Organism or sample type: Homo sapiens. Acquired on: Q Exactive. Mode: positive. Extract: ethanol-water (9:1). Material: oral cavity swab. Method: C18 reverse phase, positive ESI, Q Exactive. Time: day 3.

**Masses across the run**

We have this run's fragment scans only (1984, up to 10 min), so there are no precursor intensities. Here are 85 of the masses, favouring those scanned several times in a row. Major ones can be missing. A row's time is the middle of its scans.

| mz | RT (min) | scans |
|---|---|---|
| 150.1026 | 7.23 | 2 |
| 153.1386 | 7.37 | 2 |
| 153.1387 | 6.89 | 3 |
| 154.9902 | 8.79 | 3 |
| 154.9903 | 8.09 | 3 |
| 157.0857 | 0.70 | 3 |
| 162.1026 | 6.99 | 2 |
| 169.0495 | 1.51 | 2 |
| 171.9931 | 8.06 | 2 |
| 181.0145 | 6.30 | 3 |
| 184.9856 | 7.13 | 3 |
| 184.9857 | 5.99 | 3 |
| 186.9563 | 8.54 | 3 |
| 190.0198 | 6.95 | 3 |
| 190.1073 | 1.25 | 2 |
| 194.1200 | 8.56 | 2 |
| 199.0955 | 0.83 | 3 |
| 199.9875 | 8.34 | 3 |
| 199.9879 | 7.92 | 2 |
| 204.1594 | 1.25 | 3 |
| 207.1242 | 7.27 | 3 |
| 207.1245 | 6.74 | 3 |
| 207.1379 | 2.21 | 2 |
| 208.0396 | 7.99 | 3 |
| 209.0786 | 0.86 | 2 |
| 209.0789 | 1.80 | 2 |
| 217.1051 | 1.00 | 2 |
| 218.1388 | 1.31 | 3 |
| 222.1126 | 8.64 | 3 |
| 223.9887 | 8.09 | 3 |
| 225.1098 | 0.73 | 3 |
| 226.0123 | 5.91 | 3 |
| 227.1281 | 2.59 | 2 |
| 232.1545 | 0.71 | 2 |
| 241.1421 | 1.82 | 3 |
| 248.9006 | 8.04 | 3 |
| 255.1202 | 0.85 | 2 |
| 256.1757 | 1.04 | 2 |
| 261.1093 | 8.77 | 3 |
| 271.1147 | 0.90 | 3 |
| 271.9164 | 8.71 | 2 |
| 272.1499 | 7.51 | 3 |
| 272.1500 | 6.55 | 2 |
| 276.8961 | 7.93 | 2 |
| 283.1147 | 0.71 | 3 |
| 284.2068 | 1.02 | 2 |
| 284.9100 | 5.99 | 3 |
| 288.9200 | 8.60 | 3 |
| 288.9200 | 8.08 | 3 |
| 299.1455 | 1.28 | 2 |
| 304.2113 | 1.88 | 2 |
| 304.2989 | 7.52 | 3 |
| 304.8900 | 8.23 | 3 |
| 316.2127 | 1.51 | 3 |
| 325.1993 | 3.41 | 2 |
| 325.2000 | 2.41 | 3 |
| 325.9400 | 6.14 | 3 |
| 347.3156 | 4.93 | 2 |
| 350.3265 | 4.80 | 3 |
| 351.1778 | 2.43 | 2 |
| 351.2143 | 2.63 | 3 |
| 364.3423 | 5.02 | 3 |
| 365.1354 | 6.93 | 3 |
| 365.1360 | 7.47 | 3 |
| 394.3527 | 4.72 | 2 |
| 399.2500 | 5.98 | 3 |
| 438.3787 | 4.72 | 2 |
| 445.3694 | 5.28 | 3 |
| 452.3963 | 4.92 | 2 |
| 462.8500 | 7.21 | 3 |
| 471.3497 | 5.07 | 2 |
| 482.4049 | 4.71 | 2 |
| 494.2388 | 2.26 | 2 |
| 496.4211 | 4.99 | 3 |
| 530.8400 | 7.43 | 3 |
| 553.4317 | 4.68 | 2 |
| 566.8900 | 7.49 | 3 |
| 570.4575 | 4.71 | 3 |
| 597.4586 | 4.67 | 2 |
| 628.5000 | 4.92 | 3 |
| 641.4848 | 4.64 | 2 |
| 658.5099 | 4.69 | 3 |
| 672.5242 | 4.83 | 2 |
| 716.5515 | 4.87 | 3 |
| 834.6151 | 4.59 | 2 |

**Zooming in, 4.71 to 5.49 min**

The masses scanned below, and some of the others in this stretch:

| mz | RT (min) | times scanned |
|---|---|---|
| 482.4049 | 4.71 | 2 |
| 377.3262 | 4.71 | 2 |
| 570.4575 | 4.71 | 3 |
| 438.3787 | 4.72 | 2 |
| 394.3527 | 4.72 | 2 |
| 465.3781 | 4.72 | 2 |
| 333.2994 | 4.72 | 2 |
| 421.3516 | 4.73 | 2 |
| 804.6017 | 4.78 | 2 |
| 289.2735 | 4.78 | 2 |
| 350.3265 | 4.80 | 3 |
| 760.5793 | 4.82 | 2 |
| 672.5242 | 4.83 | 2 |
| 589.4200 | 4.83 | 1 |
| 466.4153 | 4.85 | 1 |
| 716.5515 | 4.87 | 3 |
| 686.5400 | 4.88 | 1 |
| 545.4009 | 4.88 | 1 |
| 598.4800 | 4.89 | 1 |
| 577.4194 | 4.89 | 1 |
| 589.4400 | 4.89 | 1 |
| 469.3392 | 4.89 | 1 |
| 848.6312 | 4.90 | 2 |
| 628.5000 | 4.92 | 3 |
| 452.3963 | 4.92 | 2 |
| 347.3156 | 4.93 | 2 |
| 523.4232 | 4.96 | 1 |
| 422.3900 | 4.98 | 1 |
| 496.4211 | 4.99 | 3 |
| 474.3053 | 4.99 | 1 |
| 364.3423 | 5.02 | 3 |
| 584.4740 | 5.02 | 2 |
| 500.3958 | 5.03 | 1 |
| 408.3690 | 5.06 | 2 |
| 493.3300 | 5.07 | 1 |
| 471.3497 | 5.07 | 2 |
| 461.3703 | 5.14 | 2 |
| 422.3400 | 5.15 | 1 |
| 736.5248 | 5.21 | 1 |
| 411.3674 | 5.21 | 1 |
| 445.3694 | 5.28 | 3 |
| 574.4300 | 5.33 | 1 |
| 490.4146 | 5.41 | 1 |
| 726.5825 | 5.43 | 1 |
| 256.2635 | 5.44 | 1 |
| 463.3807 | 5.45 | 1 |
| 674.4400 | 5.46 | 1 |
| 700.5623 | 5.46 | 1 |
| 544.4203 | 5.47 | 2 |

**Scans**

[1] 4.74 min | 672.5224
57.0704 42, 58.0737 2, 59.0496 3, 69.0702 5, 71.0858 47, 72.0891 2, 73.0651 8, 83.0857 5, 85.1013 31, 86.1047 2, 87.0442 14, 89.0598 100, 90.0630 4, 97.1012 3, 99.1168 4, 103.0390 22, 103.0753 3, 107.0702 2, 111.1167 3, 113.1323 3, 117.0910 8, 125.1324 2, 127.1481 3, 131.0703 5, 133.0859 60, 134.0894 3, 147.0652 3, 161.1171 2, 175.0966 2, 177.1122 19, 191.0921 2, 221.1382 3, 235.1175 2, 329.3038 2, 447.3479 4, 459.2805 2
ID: C34H74NO11+; most likely C34H70O11 as [M+NH4]+. No structure assigned. This scan alone may not settle the call. (p = 0.88).
Peak formulas, by exact mass:
  177.1122 = C8H17O4+
  133.0859 = C6H13O3+
  131.0703 = C6H11O3+
  117.0910 = C6H13O2+
  103.0390 = C4H7O3+
  99.1168 = C7H15+
  89.0598 = C4H9O2+
  87.0442 = C4H7O2+
  85.1013 = C6H13+
  83.0857 = C6H11+
  73.0651 = C4H9O+
  71.0858 = C5H11+
  69.0702 = C5H9+
  57.0704 = C4H9+
Chance of each structure for C34H70O11 [M+NH4]+:
  16% CCCCOC(C)COC(C)COC(C)COC(C)COC(C)COC(C)COC(C)COC(C)COC(C)COC(C)CO
  14% CCCCOCC(C)OCC(C)OCC(C)OCC(C)OCC(C)OCC(C)OCC(C)OCC(C)OCC(C)OCC(C)O (in silico)
  70% something else

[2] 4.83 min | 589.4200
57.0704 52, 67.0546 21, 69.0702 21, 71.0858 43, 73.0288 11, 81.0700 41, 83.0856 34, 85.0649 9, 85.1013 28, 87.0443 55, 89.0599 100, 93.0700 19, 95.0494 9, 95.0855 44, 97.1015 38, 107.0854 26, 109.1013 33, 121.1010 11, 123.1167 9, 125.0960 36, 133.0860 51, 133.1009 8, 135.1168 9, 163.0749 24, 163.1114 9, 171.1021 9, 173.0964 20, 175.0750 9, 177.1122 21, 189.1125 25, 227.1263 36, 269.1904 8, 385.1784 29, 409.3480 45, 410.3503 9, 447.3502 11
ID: Candidate ion formulas, none certain: C32H62O7P+ 0.17. Fragments with one fitting formula: 135.1168 C10H15+, 133.1009 C10H13+, 123.1167 C9H15+, 121.1010 C9H13+, 109.1013 C8H13+, 107.0854 C8H11+, 97.1015 C7H13+, 95.0855 C7H11+, 93.0700 C7H9+, 89.0599 C4H9O2+, 87.0443 C4H7O2+, 85.1013 C6H13+, 83.0856 C6H11+, 81.0700 C6H9+, 73.0288 C3H5O2+, 71.0858 C5H11+, 69.0702 C5H9+, 67.0546 C5H7+, 57.0704 C4H9+.

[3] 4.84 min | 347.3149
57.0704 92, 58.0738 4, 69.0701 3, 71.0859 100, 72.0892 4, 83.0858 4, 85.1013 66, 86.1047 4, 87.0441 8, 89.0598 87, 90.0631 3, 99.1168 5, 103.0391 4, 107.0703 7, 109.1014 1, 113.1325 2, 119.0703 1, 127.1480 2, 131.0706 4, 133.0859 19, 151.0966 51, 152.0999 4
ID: Likely 2-[2-(2-tetradecoxyethoxy)ethoxy]ethanol, CCCCCCCCCCCCCCOCCOCCOCCO or a close isomer (C20H42O4, [M+H]+). (p = 0.70).
Peak formulas, by exact mass:
  151.0966 = C6H15O4+ loss of C14H28
  107.0703 = C4H11O3+
  103.0391 = C4H7O3+
  99.1168 = C7H15+
  87.0441 = C4H7O2+
  85.1013 = C6H13+
  71.0859 = C5H11+
  57.0704 = C4H9+

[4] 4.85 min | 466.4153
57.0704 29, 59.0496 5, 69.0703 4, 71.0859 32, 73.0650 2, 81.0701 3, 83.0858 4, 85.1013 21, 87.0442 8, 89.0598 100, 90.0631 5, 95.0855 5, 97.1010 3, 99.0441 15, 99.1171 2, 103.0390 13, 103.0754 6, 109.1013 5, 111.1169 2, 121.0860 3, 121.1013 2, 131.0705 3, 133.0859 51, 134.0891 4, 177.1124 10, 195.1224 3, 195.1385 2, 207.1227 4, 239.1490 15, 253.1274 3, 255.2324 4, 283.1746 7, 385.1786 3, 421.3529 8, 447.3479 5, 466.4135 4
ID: Fragments with one fitting formula: 109.1013 C8H13+, 103.0390 C4H7O3+, 89.0598 C4H9O2+, 87.0442 C4H7O2+, 85.1013 C6H13+, 71.0859 C5H11+, 59.0496 C3H7O+, 57.0704 C4H9+.

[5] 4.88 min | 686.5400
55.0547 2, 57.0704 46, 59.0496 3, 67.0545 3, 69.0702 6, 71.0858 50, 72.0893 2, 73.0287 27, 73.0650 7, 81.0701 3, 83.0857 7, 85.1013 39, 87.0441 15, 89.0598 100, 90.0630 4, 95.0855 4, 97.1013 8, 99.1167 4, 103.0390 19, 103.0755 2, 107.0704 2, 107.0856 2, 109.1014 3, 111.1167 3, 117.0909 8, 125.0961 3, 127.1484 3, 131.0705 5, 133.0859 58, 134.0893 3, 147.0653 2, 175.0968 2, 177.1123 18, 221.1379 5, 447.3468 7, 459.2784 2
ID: [M+NH4]+ of C35H72O11; a weak lead is CCCCCCCCCCCCCCCOCCOCCOCCOCCOCCOCCOCCOCCOCCOCCO or something close to it. (p = 0.53).
Peak formulas, by exact mass:
  221.1379 = C10H21O5+
  177.1123 = C8H17O4+
  133.0859 = C6H13O3+
  131.0705 = C6H11O3+
  117.0909 = C6H13O2+
  103.0390 = C4H7O3+
  99.1167 = C7H15+
  97.1013 = C7H13+
  89.0598 = C4H9O2+
  87.0441 = C4H7O2+
  85.1013 = C6H13+
  83.0857 = C6H11+
  73.0650 = C4H9O+
  73.0287 = C3H5O2+
  71.0858 = C5H11+
  69.0702 = C5H9+
  57.0704 = C4H9+
Chance of each structure for C35H72O11 [M+NH4]+:
  40% CCCCCCCCCCCCCCCOCCOCCOCCOCCOCCOCCOCCOCCOCCOCCO
  60% something else

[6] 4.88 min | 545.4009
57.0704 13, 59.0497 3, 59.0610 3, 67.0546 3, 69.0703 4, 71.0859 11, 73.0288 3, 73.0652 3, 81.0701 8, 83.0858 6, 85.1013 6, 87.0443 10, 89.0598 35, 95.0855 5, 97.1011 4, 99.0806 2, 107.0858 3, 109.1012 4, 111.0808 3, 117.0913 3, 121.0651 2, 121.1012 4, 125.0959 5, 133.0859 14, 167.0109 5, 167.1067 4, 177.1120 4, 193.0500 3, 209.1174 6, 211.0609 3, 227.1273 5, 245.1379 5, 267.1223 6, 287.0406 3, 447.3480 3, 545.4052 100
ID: Best ion formula, uncertain: C28H58NaO8+. This ion alone may not settle the call. (p = 0.51).
Peak formulas, by exact mass:
  545.4052 = C28H58NaO8+ precursor
  209.1174 = C12H17O3+
  167.1067 = C10H15O2+
  125.0959 = C8H13O+
  121.1012 = C9H13+
  121.0651 = C8H9O+
  117.0913 = C6H13O2+
  111.0808 = C7H11O+
  109.1012 = C8H13+
  107.0858 = C8H11+
  99.0806 = C6H11O+
  97.1011 = C7H13+
  95.0855 = C7H11+
  87.0443 = C4H7O2+
  85.1013 = C6H13+
  83.0858 = C6H11+
  81.0701 = C6H9+
  73.0652 = C4H9O+
  73.0288 = C3H5O2+
  71.0859 = C5H11+
  69.0703 = C5H9+
  67.0546 = C5H7+
  59.0497 = C3H7O+
  57.0704 = C4H9+

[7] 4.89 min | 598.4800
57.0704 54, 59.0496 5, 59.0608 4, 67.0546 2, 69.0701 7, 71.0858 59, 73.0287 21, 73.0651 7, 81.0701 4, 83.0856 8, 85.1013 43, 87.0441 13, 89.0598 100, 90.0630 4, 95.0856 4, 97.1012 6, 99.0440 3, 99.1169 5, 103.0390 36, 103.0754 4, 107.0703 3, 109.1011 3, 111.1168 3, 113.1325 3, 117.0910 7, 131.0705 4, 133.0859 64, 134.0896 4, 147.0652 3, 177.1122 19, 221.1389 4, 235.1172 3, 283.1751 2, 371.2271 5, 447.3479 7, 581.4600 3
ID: Fragments with one fitting formula: 103.0390 C4H7O3+, 99.1169 C7H15+, 97.1012 C7H13+, 89.0598 C4H9O2+, 87.0441 C4H7O2+, 85.1013 C6H13+, 83.0856 C6H11+, 73.0287 C3H5O2+, 71.0858 C5H11+, 69.0701 C5H9+, 57.0704 C4H9+.

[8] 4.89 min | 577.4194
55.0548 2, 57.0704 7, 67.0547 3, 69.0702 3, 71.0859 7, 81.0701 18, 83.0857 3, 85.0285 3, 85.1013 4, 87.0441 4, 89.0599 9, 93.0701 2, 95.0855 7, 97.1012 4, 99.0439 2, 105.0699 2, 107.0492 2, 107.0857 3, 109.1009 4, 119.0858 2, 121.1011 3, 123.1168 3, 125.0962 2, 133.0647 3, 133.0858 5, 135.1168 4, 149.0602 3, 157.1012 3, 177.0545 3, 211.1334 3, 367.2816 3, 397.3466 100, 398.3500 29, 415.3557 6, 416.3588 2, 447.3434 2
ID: Candidate ion formulas, none certain: C33H57N2O6+ 0.13. Fragments with one fitting formula: 95.0855 C7H11+, 89.0599 C4H9O2+, 81.0701 C6H9+, 71.0859 C5H11+, 57.0704 C4H9+.

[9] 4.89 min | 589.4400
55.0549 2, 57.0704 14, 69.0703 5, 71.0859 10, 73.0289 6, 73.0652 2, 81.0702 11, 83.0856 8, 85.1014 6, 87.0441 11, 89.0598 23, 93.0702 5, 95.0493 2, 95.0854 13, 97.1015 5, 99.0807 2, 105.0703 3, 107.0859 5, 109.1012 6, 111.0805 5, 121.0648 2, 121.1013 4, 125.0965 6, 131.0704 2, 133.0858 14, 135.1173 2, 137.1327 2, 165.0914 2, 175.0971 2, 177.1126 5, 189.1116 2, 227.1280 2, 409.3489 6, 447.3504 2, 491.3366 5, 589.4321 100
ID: Candidate ion formulas, none certain: C31H61N2O8+ 0.10. Fragments with one fitting formula: 137.1327 C10H17+, 135.1173 C10H15+, 121.1013 C9H13+, 109.1012 C8H13+, 107.0859 C8H11+, 105.0703 C8H9+, 97.1015 C7H13+, 95.0854 C7H11+, 93.0702 C7H9+, 89.0598 C4H9O2+, 87.0441 C4H7O2+, 85.1014 C6H13+, 83.0856 C6H11+, 81.0702 C6H9+, 73.0289 C3H5O2+, 71.0859 C5H11+, 69.0703 C5H9+, 57.0704 C4H9+, 55.0549 C4H7+.

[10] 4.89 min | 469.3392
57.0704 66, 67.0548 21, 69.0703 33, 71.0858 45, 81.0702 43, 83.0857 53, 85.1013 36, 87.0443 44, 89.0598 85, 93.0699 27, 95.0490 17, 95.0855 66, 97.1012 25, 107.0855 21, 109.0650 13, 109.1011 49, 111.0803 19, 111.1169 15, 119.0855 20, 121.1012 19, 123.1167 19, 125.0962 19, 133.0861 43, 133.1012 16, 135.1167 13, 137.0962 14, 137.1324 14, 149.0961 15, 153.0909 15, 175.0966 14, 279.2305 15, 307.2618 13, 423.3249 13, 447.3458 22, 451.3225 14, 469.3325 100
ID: Fragments with one fitting formula: 137.1324 C10H17+, 135.1167 C10H15+, 133.1012 C10H13+, 123.1167 C9H15+, 121.1012 C9H13+, 119.0855 C9H11+, 111.1169 C8H15+, 109.1011 C8H13+, 107.0855 C8H11+, 97.1012 C7H13+, 95.0855 C7H11+, 93.0699 C7H9+, 89.0598 C4H9O2+, 87.0443 C4H7O2+, 85.1013 C6H13+, 83.0857 C6H11+, 81.0702 C6H9+, 71.0858 C5H11+, 69.0703 C5H9+, 67.0548 C5H7+, 57.0704 C4H9+.

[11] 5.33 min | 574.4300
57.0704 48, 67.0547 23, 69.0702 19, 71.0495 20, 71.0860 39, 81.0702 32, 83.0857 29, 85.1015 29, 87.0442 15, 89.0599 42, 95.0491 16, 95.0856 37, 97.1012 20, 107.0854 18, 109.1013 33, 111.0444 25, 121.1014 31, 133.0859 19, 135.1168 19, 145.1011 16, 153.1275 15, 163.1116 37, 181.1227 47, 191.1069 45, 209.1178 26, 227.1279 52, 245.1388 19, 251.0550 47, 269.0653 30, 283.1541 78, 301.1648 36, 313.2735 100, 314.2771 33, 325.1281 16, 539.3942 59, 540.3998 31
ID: C31H60NO8+; most likely C31H56O8 as [M+NH4]+. No structure assigned. (p = 0.93).
Peak formulas, by exact mass:
  539.3942 = C31H55O7+ loss of H2O + NH3
  313.2735 = C19H37O3+
  301.1648 = C15H25O6+
  283.1541 = C15H23O5+
  245.1388 = C12H21O5+
  227.1279 = C12H19O4+
  209.1178 = C12H17O3+
  191.1069 = C12H15O2+
  181.1227 = C11H17O2+
  163.1116 = C11H15O+
  153.1275 = C10H17O+
  145.1011 = C11H13+
  135.1168 = C10H15+
  121.1014 = C9H13+
  111.0444 = C6H7O2+
  109.1013 = C8H13+
  107.0854 = C8H11+
  97.1012 = C7H13+
  95.0856 = C7H11+
  95.0491 = C6H7O+
  87.0442 = C4H7O2+
  85.1015 = C6H13+
  83.0857 = C6H11+
  81.0702 = C6H9+
  71.0860 = C5H11+
  71.0495 = C4H7O+
  69.0702 = C5H9+
  67.0547 = C5H7+
  57.0704 = C4H9+

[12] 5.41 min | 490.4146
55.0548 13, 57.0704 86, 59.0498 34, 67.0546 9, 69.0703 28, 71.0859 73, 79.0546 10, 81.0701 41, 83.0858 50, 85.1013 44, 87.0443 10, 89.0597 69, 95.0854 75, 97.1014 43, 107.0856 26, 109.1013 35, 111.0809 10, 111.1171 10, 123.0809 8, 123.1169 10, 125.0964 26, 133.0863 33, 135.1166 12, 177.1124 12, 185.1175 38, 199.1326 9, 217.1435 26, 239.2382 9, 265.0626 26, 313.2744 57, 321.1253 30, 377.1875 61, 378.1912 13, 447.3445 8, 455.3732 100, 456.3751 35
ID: Best ion formula, uncertain: C27H56NO6+.
Peak formulas, by exact mass:
  455.3732 = C27H51O5+ loss of H2O + NH3
  313.2744 = C19H37O3+ loss of C8H19NO3
  239.2382 = C16H31O+
  217.1435 = C11H21O4+
  199.1326 = C11H19O3+
  185.1175 = C10H17O3+
  135.1166 = C10H15+
  125.0964 = C8H13O+
  123.1169 = C9H15+
  123.0809 = C8H11O+
  111.1171 = C8H15+
  111.0809 = C7H11O+
  109.1013 = C8H13+
  107.0856 = C8H11+
  97.1014 = C7H13+
  95.0854 = C7H11+
  87.0443 = C4H7O2+
  85.1013 = C6H13+
  83.0858 = C6H11+
  81.0701 = C6H9+
  79.0546 = C6H7+
  71.0859 = C5H11+
  69.0703 = C5H9+
  67.0546 = C5H7+
  59.0498 = C3H7O+
  57.0704 = C4H9+
  55.0548 = C4H7+

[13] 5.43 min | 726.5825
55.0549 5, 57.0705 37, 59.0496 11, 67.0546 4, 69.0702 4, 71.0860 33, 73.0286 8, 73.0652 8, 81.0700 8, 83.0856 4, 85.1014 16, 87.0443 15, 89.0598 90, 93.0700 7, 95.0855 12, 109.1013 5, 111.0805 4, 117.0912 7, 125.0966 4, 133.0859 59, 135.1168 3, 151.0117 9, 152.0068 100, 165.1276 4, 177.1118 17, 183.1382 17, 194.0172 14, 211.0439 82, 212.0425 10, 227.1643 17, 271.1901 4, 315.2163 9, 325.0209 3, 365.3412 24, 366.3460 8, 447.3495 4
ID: Fragments with one fitting formula: 95.0855 C7H11+, 93.0700 C7H9+, 89.0598 C4H9O2+, 87.0443 C4H7O2+, 85.1014 C6H13+, 81.0700 C6H9+, 73.0286 C3H5O2+, 71.0860 C5H11+, 59.0496 C3H7O+, 57.0705 C4H9+.

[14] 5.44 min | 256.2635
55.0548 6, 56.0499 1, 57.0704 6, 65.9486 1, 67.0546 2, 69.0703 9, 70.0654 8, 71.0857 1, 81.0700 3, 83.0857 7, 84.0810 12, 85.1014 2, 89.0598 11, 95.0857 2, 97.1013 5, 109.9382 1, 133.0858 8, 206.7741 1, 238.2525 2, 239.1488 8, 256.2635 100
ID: C16H34NO+; most likely C16H33NO as [M+H]+. No structure assigned. (p = 0.71).
Peak formulas, by exact mass:
  256.2635 = C16H34NO+ precursor
  238.2525 = C16H32N+ loss of H2O
  97.1013 = C7H13+ loss of C9H21NO
  95.0857 = C7H11+
  85.1014 = C6H13+ loss of C10H21NO
  84.0810 = C5H10N+ loss of C11H24O
  83.0857 = C6H11+ loss of C10H23NO
  81.0700 = C6H9+
  71.0857 = C5H11+ loss of C11H23NO
  70.0654 = C4H8N+ loss of C12H26O
  69.0703 = C5H9+ loss of C11H25NO
  67.0546 = C5H7+
  57.0704 = C4H9+ loss of C12H25NO
  56.0499 = C3H6N+
  55.0548 = C4H7+

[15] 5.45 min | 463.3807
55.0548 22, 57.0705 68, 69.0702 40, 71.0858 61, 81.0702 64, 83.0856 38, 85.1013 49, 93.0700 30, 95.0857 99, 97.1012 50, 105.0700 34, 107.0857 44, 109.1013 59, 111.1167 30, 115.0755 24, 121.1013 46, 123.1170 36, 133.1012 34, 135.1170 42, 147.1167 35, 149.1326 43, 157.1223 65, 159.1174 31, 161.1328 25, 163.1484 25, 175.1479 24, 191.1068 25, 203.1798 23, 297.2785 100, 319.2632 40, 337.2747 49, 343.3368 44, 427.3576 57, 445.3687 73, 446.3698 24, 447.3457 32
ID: C29H51O4+; most likely C29H50O4 as [M+H]+. No structure assigned. This scan alone may not settle the call. (p = 0.85).
Peak formulas, by exact mass:
  447.3457 = C28H47O4+ loss of CH4
  445.3687 = C29H49O3+ loss of H2O
  427.3576 = C29H47O2+ loss of 2 H2O
  343.3368 = C25H43+ loss of C4H8O4
  337.2747 = C21H37O3+ loss of C8H14O
  319.2632 = C21H35O2+ loss of C8H16O2
  297.2785 = C19H37O2+ loss of C10H14O2
  203.1798 = C15H23+
  191.1068 = C12H15O2+
  175.1479 = C13H19+
  163.1484 = C12H19+
  161.1328 = C12H17+
  159.1174 = C12H15+
  157.1223 = C9H17O2+
  149.1326 = C11H17+
  147.1167 = C11H15+
  135.1170 = C10H15+
  133.1012 = C10H13+
  123.1170 = C9H15+
  121.1013 = C9H13+
  115.0755 = C6H11O2+
  111.1167 = C8H15+
  109.1013 = C8H13+
  107.0857 = C8H11+
  105.0700 = C8H9+
  97.1012 = C7H13+
  95.0857 = C7H11+
  93.0700 = C7H9+
  85.1013 = C6H13+
  83.0856 = C6H11+
  81.0702 = C6H9+
  71.0858 = C5H11+
  69.0702 = C5H9+
  57.0705 = C4H9+
  55.0548 = C4H7+
Chance of each structure for C29H50O4 [M+H]+:
  19% CCC(CCC(C)C1CCC2C3COC(=O)C4CC(O)C(O)CC4(C)C3CCC12C)C(C)C
  13% 5alpha,6beta-dihydroxycholestan-3beta-yl acetate, CC(=O)OC1CCC2(C)C3CCC4(C)C(C(C)CCCC(C)C)CCC4C3CC(O)C2(O)C1
  4% CC(=O)C12OC(C)(CCCC(C)CCCC(C)CCCC(C)C)CCC1(O)C(=O)C(C)=C2C
  4% COC(=O)CC1CCC2C(CCC3(C)C(C(C)CCCC(C)C)CCC23)C1(C)CC(=O)OC
  3% CC(=O)OC1CC2C3CCC(C(C)CCCC(C)C)C3(C)CCC2C2(C)CCC(O)CC12O
  57% something else

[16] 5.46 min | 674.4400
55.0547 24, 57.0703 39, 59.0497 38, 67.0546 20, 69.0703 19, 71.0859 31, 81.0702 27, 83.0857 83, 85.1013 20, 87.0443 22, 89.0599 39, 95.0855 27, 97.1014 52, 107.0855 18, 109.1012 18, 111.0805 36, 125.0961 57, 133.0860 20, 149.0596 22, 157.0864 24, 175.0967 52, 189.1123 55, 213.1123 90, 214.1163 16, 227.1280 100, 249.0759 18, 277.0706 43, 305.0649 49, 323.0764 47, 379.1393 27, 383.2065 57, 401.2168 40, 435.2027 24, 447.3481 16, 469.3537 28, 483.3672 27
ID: Candidate ion formulas, none certain: C35H65NO9P+ 0.18. Fragments with one fitting formula: 109.1012 C8H13+, 107.0855 C8H11+, 97.1014 C7H13+, 95.0855 C7H11+, 89.0599 C4H9O2+, 87.0443 C4H7O2+, 85.1013 C6H13+, 83.0857 C6H11+, 81.0702 C6H9+, 71.0859 C5H11+, 69.0703 C5H9+, 67.0546 C5H7+, 59.0497 C3H7O+, 57.0703 C4H9+, 55.0547 C4H7+.

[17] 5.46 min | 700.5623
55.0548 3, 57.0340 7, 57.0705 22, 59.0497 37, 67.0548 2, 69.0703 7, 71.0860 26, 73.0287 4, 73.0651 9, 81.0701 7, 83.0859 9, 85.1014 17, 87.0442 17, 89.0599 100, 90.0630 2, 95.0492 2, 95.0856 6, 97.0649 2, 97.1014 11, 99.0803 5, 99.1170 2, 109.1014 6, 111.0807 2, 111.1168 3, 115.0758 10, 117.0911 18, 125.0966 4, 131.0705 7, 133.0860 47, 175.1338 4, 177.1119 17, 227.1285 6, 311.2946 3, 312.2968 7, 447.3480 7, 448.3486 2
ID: Best ion formula, uncertain: C36H78NO11+. (p = 0.77).
Peak formulas, by exact mass:
  227.1285 = C12H19O4+
  177.1119 = C8H17O4+
  175.1338 = C9H19O3+
  133.0860 = C6H13O3+
  131.0705 = C6H11O3+
  117.0911 = C6H13O2+
  115.0758 = C6H11O2+
  109.1014 = C8H13+
  99.0803 = C6H11O+
  97.1014 = C7H13+
  95.0856 = C7H11+
  89.0599 = C4H9O2+
  87.0442 = C4H7O2+
  85.1014 = C6H13+
  83.0859 = C6H11+
  81.0701 = C6H9+
  73.0651 = C4H9O+
  73.0287 = C3H5O2+
  71.0860 = C5H11+
  69.0703 = C5H9+
  59.0497 = C3H7O+
  57.0705 = C4H9+
  57.0340 = C3H5O+
Chance of each structure for C36H74O11 [M+NH4]+:
  4% CCCCCCCCCCCCCCCCOCCOCCOCCOCCOCCOCCOCCOCCOCCOCCO
  4% CCCCCCCCCCCCOCC(C)OCC(C)OCC(C)OCC(C)OCCOCCOCCOCCOCCOCCO
  3% CCCCCCCCCCCCCCOCC(C)OCC(C)OCCOCCOCCOCCOCCOCCOCCOCCO (in silico)
  89% something else

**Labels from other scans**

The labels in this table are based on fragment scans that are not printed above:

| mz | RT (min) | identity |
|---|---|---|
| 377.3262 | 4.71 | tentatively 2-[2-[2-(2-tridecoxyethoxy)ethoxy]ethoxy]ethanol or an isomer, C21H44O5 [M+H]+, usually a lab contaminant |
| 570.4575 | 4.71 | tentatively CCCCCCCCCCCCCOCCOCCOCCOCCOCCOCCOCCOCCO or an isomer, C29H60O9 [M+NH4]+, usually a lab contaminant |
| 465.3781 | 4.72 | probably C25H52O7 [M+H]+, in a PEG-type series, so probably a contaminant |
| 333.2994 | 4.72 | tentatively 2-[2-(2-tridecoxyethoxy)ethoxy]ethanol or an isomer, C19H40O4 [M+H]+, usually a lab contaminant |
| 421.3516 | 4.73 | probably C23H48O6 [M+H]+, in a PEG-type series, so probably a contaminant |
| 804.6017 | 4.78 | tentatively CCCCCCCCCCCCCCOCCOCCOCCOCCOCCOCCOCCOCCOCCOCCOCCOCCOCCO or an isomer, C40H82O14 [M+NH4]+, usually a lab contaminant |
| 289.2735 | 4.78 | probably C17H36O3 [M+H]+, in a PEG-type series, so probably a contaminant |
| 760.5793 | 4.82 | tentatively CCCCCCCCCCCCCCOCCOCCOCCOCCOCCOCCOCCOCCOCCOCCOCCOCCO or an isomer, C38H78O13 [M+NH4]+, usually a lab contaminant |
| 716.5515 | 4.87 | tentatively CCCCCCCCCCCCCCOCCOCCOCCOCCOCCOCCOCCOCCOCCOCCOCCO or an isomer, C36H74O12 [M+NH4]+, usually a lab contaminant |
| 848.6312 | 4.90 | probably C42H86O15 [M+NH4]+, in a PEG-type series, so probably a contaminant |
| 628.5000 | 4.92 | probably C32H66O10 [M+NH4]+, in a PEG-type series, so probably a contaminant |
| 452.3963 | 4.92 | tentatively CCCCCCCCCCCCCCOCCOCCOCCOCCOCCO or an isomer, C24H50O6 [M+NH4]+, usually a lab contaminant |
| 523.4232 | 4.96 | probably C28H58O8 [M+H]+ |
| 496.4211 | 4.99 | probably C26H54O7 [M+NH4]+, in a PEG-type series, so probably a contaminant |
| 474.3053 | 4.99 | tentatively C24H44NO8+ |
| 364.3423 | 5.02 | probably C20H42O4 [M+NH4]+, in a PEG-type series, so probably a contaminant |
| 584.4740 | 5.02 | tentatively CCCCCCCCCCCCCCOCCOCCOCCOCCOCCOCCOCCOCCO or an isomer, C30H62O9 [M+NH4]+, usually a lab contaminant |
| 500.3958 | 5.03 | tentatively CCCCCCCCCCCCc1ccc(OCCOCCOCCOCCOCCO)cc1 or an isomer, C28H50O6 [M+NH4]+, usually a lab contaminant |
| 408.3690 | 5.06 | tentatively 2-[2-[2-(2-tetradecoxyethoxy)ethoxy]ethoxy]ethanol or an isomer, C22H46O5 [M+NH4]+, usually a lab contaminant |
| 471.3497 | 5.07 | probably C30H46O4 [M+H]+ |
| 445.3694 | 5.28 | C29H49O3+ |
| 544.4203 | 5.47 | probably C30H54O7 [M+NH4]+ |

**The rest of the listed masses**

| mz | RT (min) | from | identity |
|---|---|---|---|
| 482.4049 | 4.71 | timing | probably [M+NH4]+ of the molecule that gives 465.3781 (C25H52O7), in a PEG-type series, so probably a contaminant |
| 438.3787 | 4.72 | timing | probably [M+NH4]+ of the molecule that gives 421.3516 (C23H48O6), in a PEG-type series, so probably a contaminant |
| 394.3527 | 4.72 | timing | probably [M+NH4]+ of the molecule that gives 377.3262 (C21H44O5), usually a lab contaminant |
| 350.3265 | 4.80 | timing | probably [M+NH4]+ of the molecule that gives 333.2994 (tentatively 2-[2-(2-tridecoxyethoxy)ethoxy]ethanol or an isomer), usually a lab contaminant |
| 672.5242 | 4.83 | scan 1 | probably C34H70O11 [M+NH4]+, in a PEG-type series, so probably a contaminant |
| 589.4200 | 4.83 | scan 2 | unknown |
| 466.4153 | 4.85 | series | probably a PEG-type polymer or detergent, one of a series with steps of C2H4O |
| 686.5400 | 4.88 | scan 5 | tentatively CCCCCCCCCCCCCCCOCCOCCOCCOCCOCCOCCOCCOCCOCCOCCO or an isomer, C35H72O11 [M+NH4]+, usually a lab contaminant |
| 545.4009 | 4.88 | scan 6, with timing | probably [M+Na]+ of the molecule that gives 523.4232 (C28H58O8) |
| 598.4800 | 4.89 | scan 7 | unknown |
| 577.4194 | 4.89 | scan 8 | unknown |
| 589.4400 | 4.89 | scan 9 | unknown |
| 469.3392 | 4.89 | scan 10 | unknown |
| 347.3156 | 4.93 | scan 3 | likely 2-[2-(2-tetradecoxyethoxy)ethoxy]ethanol or an isomer, C20H42O4 [M+H]+, usually a lab contaminant |
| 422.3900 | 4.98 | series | probably a PEG-type polymer or detergent, one of a series with steps of C2H4O |
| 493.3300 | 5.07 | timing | probably [M+Na]+ of the molecule that gives 471.3497 (C30H46O4) |
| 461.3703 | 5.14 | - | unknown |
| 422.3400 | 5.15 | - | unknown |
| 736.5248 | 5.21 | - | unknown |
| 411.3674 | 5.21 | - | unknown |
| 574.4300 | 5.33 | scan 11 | probably C31H56O8 [M+NH4]+ |
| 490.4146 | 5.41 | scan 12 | tentatively C27H56NO6+ |
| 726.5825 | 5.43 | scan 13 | unknown |
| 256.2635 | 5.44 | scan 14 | probably C16H33NO [M+H]+ |
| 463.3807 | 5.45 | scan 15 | probably C29H50O4 [M+H]+ |
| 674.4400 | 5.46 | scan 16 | unknown |
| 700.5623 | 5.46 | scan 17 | tentatively C36H78NO11+ |

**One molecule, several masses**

- At 4.71 min, 2 masses probably come from one molecule, tentatively 2-[2-[2-(2-tridecoxyethoxy)ethoxy]ethoxy]ethanol or an isomer (C21H44O5), usually a lab contaminant: 377.3262 [M+H]+ and 394.3527 [M+NH4]+.
- At 4.72 min, 2 masses probably come from one molecule, C25H52O7, in a PEG-type series, so probably a contaminant: 465.3781 [M+H]+ and 482.4049 [M+NH4]+.
- At 4.72 min, 2 masses probably come from one molecule, tentatively 2-[2-(2-tridecoxyethoxy)ethoxy]ethanol or an isomer (C19H40O4), usually a lab contaminant: 333.2994 [M+H]+ and 350.3265 [M+NH4]+.
- At 4.73 min, 2 masses probably come from one molecule, C23H48O6, in a PEG-type series, so probably a contaminant: 421.3516 [M+H]+ and 438.3787 [M+NH4]+.
- At 4.96 min, 2 masses probably come from one molecule, C28H58O8: 523.4232 [M+H]+ and 545.4009 [M+Na]+.
- At 5.07 min, 2 masses probably come from one molecule, C30H46O4: 471.3497 [M+H]+ and 493.3300 [M+Na]+.